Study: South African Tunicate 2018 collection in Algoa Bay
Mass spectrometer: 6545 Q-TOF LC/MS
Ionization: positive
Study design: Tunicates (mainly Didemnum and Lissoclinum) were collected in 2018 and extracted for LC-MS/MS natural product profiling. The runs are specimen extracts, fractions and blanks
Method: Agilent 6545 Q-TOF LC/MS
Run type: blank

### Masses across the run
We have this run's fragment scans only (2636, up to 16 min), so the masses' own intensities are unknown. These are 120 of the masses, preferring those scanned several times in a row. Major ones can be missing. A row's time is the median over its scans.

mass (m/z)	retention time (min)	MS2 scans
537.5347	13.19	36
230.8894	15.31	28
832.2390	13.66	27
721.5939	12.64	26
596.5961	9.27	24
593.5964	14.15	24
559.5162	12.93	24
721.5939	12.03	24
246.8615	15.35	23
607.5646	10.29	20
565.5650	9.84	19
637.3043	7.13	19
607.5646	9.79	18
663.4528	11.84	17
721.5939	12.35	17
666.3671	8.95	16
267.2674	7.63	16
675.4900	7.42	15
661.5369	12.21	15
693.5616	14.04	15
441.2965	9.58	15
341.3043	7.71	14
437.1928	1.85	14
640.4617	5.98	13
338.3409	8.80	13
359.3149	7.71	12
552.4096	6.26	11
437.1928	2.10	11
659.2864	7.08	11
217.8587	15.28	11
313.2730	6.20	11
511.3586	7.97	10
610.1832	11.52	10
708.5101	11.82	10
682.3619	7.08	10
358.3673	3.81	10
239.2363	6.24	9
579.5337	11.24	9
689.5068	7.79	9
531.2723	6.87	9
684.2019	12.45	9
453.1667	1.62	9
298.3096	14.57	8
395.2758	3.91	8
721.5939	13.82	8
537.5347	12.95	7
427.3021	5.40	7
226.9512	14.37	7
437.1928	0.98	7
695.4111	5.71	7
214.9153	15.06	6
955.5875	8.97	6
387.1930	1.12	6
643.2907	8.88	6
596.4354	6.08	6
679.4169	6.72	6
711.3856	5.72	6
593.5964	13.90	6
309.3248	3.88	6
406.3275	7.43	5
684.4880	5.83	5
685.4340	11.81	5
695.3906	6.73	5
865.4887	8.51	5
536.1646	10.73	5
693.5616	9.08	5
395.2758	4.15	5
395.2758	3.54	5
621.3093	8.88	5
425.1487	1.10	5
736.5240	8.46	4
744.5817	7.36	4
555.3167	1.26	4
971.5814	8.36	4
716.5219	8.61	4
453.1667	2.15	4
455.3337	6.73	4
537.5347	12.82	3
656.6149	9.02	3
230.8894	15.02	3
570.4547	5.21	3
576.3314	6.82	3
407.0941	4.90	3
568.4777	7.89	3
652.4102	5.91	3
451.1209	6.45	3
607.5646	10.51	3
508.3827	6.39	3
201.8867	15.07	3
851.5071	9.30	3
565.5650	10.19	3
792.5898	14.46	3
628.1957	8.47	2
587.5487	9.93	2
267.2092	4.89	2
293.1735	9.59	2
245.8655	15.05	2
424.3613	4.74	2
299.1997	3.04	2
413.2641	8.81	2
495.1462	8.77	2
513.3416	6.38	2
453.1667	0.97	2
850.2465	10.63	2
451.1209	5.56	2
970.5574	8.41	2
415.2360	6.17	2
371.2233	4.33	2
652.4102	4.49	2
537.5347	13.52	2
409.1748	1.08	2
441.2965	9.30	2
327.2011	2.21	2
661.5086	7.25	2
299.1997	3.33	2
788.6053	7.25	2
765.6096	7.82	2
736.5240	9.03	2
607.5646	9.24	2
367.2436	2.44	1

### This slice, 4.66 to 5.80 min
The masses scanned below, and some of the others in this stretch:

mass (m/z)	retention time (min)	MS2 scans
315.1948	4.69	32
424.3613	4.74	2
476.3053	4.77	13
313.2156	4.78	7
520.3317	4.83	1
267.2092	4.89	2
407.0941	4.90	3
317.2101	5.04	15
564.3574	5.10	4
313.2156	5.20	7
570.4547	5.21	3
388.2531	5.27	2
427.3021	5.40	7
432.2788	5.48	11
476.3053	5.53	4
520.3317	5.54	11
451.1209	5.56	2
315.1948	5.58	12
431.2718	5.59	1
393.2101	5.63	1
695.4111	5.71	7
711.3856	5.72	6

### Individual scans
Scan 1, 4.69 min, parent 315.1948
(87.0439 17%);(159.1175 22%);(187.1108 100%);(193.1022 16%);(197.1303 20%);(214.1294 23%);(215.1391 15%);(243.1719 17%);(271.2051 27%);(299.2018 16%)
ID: Ion C20H27O3+, likely [M+H]+ of C20H26O3; structure open.

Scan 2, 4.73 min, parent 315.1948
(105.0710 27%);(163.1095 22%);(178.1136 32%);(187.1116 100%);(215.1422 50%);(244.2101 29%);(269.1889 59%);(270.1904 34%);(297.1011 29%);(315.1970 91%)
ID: Ion C20H27O3+, likely [M+H]+ of C20H26O3; structure open.

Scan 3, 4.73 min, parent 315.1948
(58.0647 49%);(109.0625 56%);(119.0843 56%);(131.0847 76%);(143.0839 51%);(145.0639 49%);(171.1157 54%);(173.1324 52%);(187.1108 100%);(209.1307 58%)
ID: [M+H]+ of C20H26O3; a weak lead is CC(C)c1ccc2c(c1)C(=O)CC1C(C)(C(=O)O)CCCC21C or something close to it.

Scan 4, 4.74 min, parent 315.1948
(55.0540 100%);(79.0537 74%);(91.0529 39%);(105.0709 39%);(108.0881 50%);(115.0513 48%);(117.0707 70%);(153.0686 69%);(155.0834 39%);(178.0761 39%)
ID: Ion formula C20H27O3+; adduct and structure open.

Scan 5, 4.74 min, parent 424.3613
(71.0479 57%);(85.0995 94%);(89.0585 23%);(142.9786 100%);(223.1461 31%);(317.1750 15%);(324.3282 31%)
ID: Tentative composition C22H50NO6+. This scan alone may not settle the call. Some main peaks are unassigned, so the spectrum may be mixed.

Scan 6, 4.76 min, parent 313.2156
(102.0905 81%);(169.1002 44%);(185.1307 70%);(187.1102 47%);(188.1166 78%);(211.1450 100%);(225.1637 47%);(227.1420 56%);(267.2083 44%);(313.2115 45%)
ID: Ion C21H29O2+, likely [M+H]+ of C21H28O2; structure open.

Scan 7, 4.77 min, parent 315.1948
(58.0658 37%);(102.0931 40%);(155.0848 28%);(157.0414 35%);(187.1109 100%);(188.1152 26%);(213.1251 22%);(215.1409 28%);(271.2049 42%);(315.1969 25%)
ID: Ion C20H27O3+, likely [M+H]+ of C20H26O3; structure open.

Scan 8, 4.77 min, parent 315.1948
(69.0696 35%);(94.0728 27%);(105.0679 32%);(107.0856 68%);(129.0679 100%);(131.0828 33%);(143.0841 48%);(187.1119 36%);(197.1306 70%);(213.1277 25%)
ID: Ion formula C20H27O3+; adduct and structure open.

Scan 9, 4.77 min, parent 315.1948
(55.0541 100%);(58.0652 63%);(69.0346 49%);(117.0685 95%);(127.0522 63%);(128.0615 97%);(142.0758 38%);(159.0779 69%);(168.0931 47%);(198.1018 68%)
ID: Ion formula C20H27O3+; adduct and structure open.

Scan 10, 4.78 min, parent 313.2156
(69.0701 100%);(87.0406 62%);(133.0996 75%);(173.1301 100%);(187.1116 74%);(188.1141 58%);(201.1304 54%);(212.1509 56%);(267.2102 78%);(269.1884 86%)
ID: Tentative composition C21H29O2+. Some main peaks are unassigned, so the spectrum may be mixed.

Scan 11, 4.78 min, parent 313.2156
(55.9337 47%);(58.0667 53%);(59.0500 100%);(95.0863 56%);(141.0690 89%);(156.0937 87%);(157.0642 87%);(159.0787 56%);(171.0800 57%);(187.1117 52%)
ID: Ion formula C21H29O2+; adduct and structure open.
Peak formulas, by exact mass:
  59.0500 = C3H7O+
  95.0863 = C7H11+
  141.0690 = C11H9+ (loss of C10H20O2)
  156.0937 = C12H12+•
  157.0642 = C11H9O+ (loss of C10H20O)
  171.0800 = C12H11O+ (loss of C9H18O)
  187.1117 = C13H15O+ (loss of C8H14O)

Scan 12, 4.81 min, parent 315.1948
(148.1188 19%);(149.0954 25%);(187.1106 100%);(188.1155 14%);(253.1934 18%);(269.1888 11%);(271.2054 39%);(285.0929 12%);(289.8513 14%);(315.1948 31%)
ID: [M+H]+ of C20H26O3; best candidate, uncertain: CC(C)c1ccc2c(c1)C(=O)CC1C(C)(C(=O)O)CCCC21C.
Peak formulas, by exact mass:
  149.0954 = C10H13O+ (loss of C10H14O2)
  187.1106 = C13H15O+ (loss of C7H12O2)
  269.1888 = C19H25O+ (loss of CH2O2)
  271.2054 = C19H27O+ (loss of CO2)
  315.1948 = C20H27O3+ (precursor)
Chance of each structure for C20H26O3 [M+H]+:
  CC(C)c1ccc2c(c1)C(=O)CC1C(C)(C(=O)O)CCCC21C (0.70)
  something else (0.30)

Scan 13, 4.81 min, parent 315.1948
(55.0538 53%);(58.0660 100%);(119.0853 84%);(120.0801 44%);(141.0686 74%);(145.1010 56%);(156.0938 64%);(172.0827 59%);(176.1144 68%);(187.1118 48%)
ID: By mass alone: 145.1010 C11H13+, 120.0801 C8H10N+, 119.0853 C9H11+, 58.0660 C3H8N+, 55.0538 C4H7+. Commonly read as 120.0801 (phenylalanine immonium), though other structures fit.

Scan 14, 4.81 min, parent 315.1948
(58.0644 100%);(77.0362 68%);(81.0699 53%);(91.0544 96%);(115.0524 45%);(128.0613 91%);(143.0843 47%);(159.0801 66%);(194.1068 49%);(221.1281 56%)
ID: Tentative composition C20H27O3+.

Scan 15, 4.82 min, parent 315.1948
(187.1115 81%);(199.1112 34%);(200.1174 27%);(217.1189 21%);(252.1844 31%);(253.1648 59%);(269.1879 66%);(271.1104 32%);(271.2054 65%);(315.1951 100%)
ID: Ion C20H27O3+, likely [M+H]+ of C20H26O3; structure open.

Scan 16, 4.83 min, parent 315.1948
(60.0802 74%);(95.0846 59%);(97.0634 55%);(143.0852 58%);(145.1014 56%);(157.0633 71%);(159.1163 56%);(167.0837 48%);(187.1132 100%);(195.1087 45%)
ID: Ion formula C20H27O3+; adduct and structure open.

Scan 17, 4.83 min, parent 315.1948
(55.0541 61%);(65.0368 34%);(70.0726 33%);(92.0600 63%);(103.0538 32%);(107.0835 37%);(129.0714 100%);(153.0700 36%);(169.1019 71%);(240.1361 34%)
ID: Ion formula C20H27O3+; adduct and structure open. Some main peaks are unassigned, so the spectrum may be mixed.

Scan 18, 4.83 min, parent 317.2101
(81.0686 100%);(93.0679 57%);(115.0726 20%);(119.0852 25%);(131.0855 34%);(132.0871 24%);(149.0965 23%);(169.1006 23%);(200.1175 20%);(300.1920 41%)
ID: Tentative composition C20H29O3+.

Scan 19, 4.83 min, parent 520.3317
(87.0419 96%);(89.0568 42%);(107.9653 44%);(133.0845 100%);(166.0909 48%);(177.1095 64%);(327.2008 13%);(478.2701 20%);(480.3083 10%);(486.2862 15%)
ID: Ion formula C22H50NO12+; adduct and structure open. Some main peaks are unassigned, so the spectrum may be mixed.

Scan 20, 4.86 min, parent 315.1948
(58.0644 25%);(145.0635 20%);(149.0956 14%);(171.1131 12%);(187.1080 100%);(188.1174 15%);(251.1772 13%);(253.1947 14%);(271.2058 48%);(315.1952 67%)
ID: Ion formula C20H27O3+; adduct and structure open.

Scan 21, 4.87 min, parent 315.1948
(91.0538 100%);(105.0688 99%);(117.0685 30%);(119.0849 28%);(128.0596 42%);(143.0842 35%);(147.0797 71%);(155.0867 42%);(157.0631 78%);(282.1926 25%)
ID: Ion formula C20H27O3+; adduct and structure open.

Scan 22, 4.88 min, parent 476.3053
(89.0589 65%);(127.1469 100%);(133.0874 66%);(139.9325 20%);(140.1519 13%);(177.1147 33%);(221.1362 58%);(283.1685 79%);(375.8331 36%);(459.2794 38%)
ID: Tentative composition C20H46NO11+.

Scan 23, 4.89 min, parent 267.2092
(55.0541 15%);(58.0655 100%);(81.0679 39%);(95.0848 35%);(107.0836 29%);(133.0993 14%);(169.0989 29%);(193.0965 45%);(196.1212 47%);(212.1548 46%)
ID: By mass alone: 95.0848 C7H11+, 58.0655 C3H8N+, 55.0541 C4H7+.

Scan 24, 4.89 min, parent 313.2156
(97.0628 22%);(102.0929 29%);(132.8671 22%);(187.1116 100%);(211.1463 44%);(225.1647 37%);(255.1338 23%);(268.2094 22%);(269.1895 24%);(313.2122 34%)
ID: Ion formula C21H29O2+; adduct and structure open.

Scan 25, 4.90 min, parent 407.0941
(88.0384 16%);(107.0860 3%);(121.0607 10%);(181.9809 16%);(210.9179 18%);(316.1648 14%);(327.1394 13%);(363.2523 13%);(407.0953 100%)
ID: By mass alone: 107.0860 C8H11+, 88.0384 C3H6NO2+.

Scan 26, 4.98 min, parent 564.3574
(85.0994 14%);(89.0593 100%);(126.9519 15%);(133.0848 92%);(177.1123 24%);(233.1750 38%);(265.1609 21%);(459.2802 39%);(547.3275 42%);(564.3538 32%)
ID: Likely dodecaethylene glycol, OCCOCCOCCOCCOCCOCCOCCOCCOCCOCCOCCOCCO (C24H50O13, [M+NH4]+).

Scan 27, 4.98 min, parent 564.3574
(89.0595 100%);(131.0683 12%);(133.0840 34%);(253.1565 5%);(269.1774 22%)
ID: Ion formula C24H54NO13+; adduct and structure open.
Peak formulas, by exact mass:
  89.0595 = C4H9O2+
  269.1774 = C18H23NO+•

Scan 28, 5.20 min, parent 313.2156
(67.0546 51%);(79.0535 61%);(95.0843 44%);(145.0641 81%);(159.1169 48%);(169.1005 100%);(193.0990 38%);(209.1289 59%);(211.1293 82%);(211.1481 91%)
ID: Ion formula C21H29O2+; adduct and structure open.
Peak formulas, by exact mass:
  67.0546 = C5H7+
  79.0535 = C6H7+
  145.0641 = C10H9O+ (loss of C11H20O)
  159.1169 = C12H15+ (loss of C9H14O2)
  169.1005 = C13H13+ (loss of C8H16O2)
  211.1481 = C16H19+ (loss of C5H10O2)

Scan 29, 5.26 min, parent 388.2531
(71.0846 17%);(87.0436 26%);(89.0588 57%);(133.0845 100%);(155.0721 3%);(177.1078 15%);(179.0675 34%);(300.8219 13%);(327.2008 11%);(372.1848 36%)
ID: By mass alone: 89.0588 C4H9O2+, 87.0436 C4H7O2+, 71.0846 C5H11+. Commonly read as 89.0588 (polyethylene glycol unit), though other structures fit.

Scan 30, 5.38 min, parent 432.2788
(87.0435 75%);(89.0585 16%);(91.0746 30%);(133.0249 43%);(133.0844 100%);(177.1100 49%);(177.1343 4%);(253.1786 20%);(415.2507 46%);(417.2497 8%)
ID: Precursor loses NH3 to 415.2507. By mass alone: 91.0746 C4H11O2+, 87.0435 C4H7O2+.

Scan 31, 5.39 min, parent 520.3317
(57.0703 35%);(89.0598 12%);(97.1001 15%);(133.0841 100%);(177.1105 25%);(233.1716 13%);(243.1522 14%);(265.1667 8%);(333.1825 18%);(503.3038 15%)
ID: Ion formula C22H50NO12+; adduct and structure open. Some main peaks are unassigned, so the spectrum may be mixed.

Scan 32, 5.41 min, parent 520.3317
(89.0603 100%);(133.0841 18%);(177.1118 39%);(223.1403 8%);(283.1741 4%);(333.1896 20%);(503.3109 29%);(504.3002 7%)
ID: [M+NH4]+ of C22H46O12: undecaethylene glycol, OCCOCCOCCOCCOCCOCCOCCOCCOCCOCCOCCO, or an isomer much like it.
Peak formulas, by exact mass:
  89.0603 = C4H9O2+
  177.1118 = C8H17O4+
  283.1741 = C12H27O7+
  504.3002 = C21H46NO12+ (loss of CH4)
Chance of each structure for C22H46O12 [M+NH4]+:
  undecaethylene glycol, OCCOCCOCCOCCOCCOCCOCCOCCOCCOCCOCCO (0.46)
  something else (0.54)

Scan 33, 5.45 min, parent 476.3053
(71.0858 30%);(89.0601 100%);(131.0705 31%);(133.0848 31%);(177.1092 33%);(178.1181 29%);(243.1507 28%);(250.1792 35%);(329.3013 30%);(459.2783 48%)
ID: Tentative composition C20H46NO11+.
Peak formulas, by exact mass:
  71.0858 = C5H11+
  89.0601 = C4H9O2+
  131.0705 = C6H11O3+
  250.1792 = C15H24NO2+
  459.2783 = C20H43O11+ (loss of NH3)

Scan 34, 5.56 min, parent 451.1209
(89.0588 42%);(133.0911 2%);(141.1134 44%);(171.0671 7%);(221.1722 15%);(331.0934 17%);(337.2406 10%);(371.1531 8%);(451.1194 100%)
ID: Precursor loses HPO3 to 371.1531. By mass alone: 89.0588 C4H9O2+. Commonly read as 89.0588 (polyethylene glycol unit), though other structures fit.

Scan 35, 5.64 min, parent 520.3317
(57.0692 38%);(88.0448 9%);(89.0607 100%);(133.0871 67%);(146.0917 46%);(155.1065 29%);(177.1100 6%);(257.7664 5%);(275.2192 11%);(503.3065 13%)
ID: Tentative composition C22H50NO12+.

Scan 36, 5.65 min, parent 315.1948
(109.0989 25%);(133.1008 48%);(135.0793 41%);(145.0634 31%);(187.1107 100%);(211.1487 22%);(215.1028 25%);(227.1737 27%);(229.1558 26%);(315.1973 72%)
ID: Ion C20H27O3+, likely [M+H]+ of C20H26O3; structure open.

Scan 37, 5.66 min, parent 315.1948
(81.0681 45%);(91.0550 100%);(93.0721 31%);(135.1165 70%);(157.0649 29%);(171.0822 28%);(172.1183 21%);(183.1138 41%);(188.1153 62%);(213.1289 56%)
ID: Tentative composition C20H27O3+.

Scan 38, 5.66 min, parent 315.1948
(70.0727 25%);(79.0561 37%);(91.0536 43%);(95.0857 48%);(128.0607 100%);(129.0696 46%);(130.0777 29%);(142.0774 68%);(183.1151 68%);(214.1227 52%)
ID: Tentative composition C20H27O3+.

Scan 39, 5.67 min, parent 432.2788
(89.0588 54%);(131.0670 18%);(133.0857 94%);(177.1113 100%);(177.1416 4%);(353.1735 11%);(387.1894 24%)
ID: Likely Nonaethylene glycol, OCCOCCOCCOCCOCCOCCOCCOCCOCCO (C18H38O10, [M+NH4]+). Class: Organooxygen compounds.
Peak formulas, by exact mass:
  89.0588 = C4H9O2+ (piece *CCOCCO)
  133.0857 = C6H13O3+ (piece *CCOCCOCCO)
  177.1113 = C8H17O4+ (piece *CCOCCOCCOCCO)
Chance of each structure for C18H38O10 [M+NH4]+:
  Nonaethylene glycol, OCCOCCOCCOCCOCCOCCOCCOCCOCCO (0.83)
  something else (0.17)

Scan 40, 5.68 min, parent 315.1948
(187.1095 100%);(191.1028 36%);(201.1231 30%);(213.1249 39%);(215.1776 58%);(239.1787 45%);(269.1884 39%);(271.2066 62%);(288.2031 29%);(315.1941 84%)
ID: Ion C20H27O3+, likely [M+H]+ of C20H26O3; structure open. Some main peaks are unassigned, so the spectrum may be mixed.

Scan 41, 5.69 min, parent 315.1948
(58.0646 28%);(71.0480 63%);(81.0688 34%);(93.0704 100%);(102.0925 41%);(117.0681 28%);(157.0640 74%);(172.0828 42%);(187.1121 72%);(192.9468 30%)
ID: Ion formula C20H27O3+; adduct and structure open.

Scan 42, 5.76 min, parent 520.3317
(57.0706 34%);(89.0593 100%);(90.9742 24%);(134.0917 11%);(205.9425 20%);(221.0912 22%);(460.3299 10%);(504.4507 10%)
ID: Likely undecaethylene glycol, OCCOCCOCCOCCOCCOCCOCCOCCOCCOCCOCCO (C22H46O12, [M+NH4]+).
Peak formulas, by exact mass:
  57.0706 = C4H9+
  89.0593 = C4H9O2+ (piece *CCOCCO)
Chance of each structure for C22H46O12 [M+NH4]+:
  undecaethylene glycol, OCCOCCOCCOCCOCCOCCOCCOCCOCCOCCOCCO (0.75)
  something else (0.25)

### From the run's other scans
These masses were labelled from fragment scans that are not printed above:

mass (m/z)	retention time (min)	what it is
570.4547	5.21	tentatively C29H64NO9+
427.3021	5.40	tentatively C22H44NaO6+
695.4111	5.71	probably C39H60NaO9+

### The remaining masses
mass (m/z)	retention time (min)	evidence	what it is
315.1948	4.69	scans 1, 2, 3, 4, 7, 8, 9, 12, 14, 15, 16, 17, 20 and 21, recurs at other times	tentatively CC(C)c1ccc2c(c1)C(=O)CC1C(C)(C(=O)O)CCCC21C or an isomer, C20H26O3 [M+H]+ (perhaps background, or a peak's tail)
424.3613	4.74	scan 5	tentatively C22H50NO6+ (the spectrum may be mixed)
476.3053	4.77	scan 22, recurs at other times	tentatively C20H46NO11+ (perhaps background, or a peak's tail)
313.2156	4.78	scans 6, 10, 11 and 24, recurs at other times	probably C21H28O2 [M+H]+ (perhaps background, or a peak's tail)
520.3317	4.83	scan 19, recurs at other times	probably C22H50NO12+ (the spectrum may be mixed) (perhaps background, or a peak's tail)
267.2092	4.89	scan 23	no label
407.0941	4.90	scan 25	no label
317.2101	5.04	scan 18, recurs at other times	tentatively C20H29O3+ (perhaps background, or a peak's tail)
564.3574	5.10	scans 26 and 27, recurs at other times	likely dodecaethylene glycol, C24H50O13 [M+NH4]+, usually a lab contaminant (perhaps background, or a peak's tail)
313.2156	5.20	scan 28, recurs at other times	C21H29O2+ (perhaps background, or a peak's tail)
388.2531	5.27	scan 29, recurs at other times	no label (perhaps background, or a peak's tail)
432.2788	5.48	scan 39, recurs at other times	likely Nonaethylene glycol, C18H38O10 [M+NH4]+, usually a lab contaminant (perhaps background, or a peak's tail)
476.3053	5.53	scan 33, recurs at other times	tentatively C20H46NO11+ (perhaps background, or a peak's tail)
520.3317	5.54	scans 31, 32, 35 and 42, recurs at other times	undecaethylene glycol or an isomer, C22H46O12 [M+NH4]+, usually a lab contaminant (perhaps background, or a peak's tail)
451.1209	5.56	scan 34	no label
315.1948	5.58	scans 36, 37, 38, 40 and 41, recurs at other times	probably C20H26O3 [M+H]+ (perhaps background, or a peak's tail)
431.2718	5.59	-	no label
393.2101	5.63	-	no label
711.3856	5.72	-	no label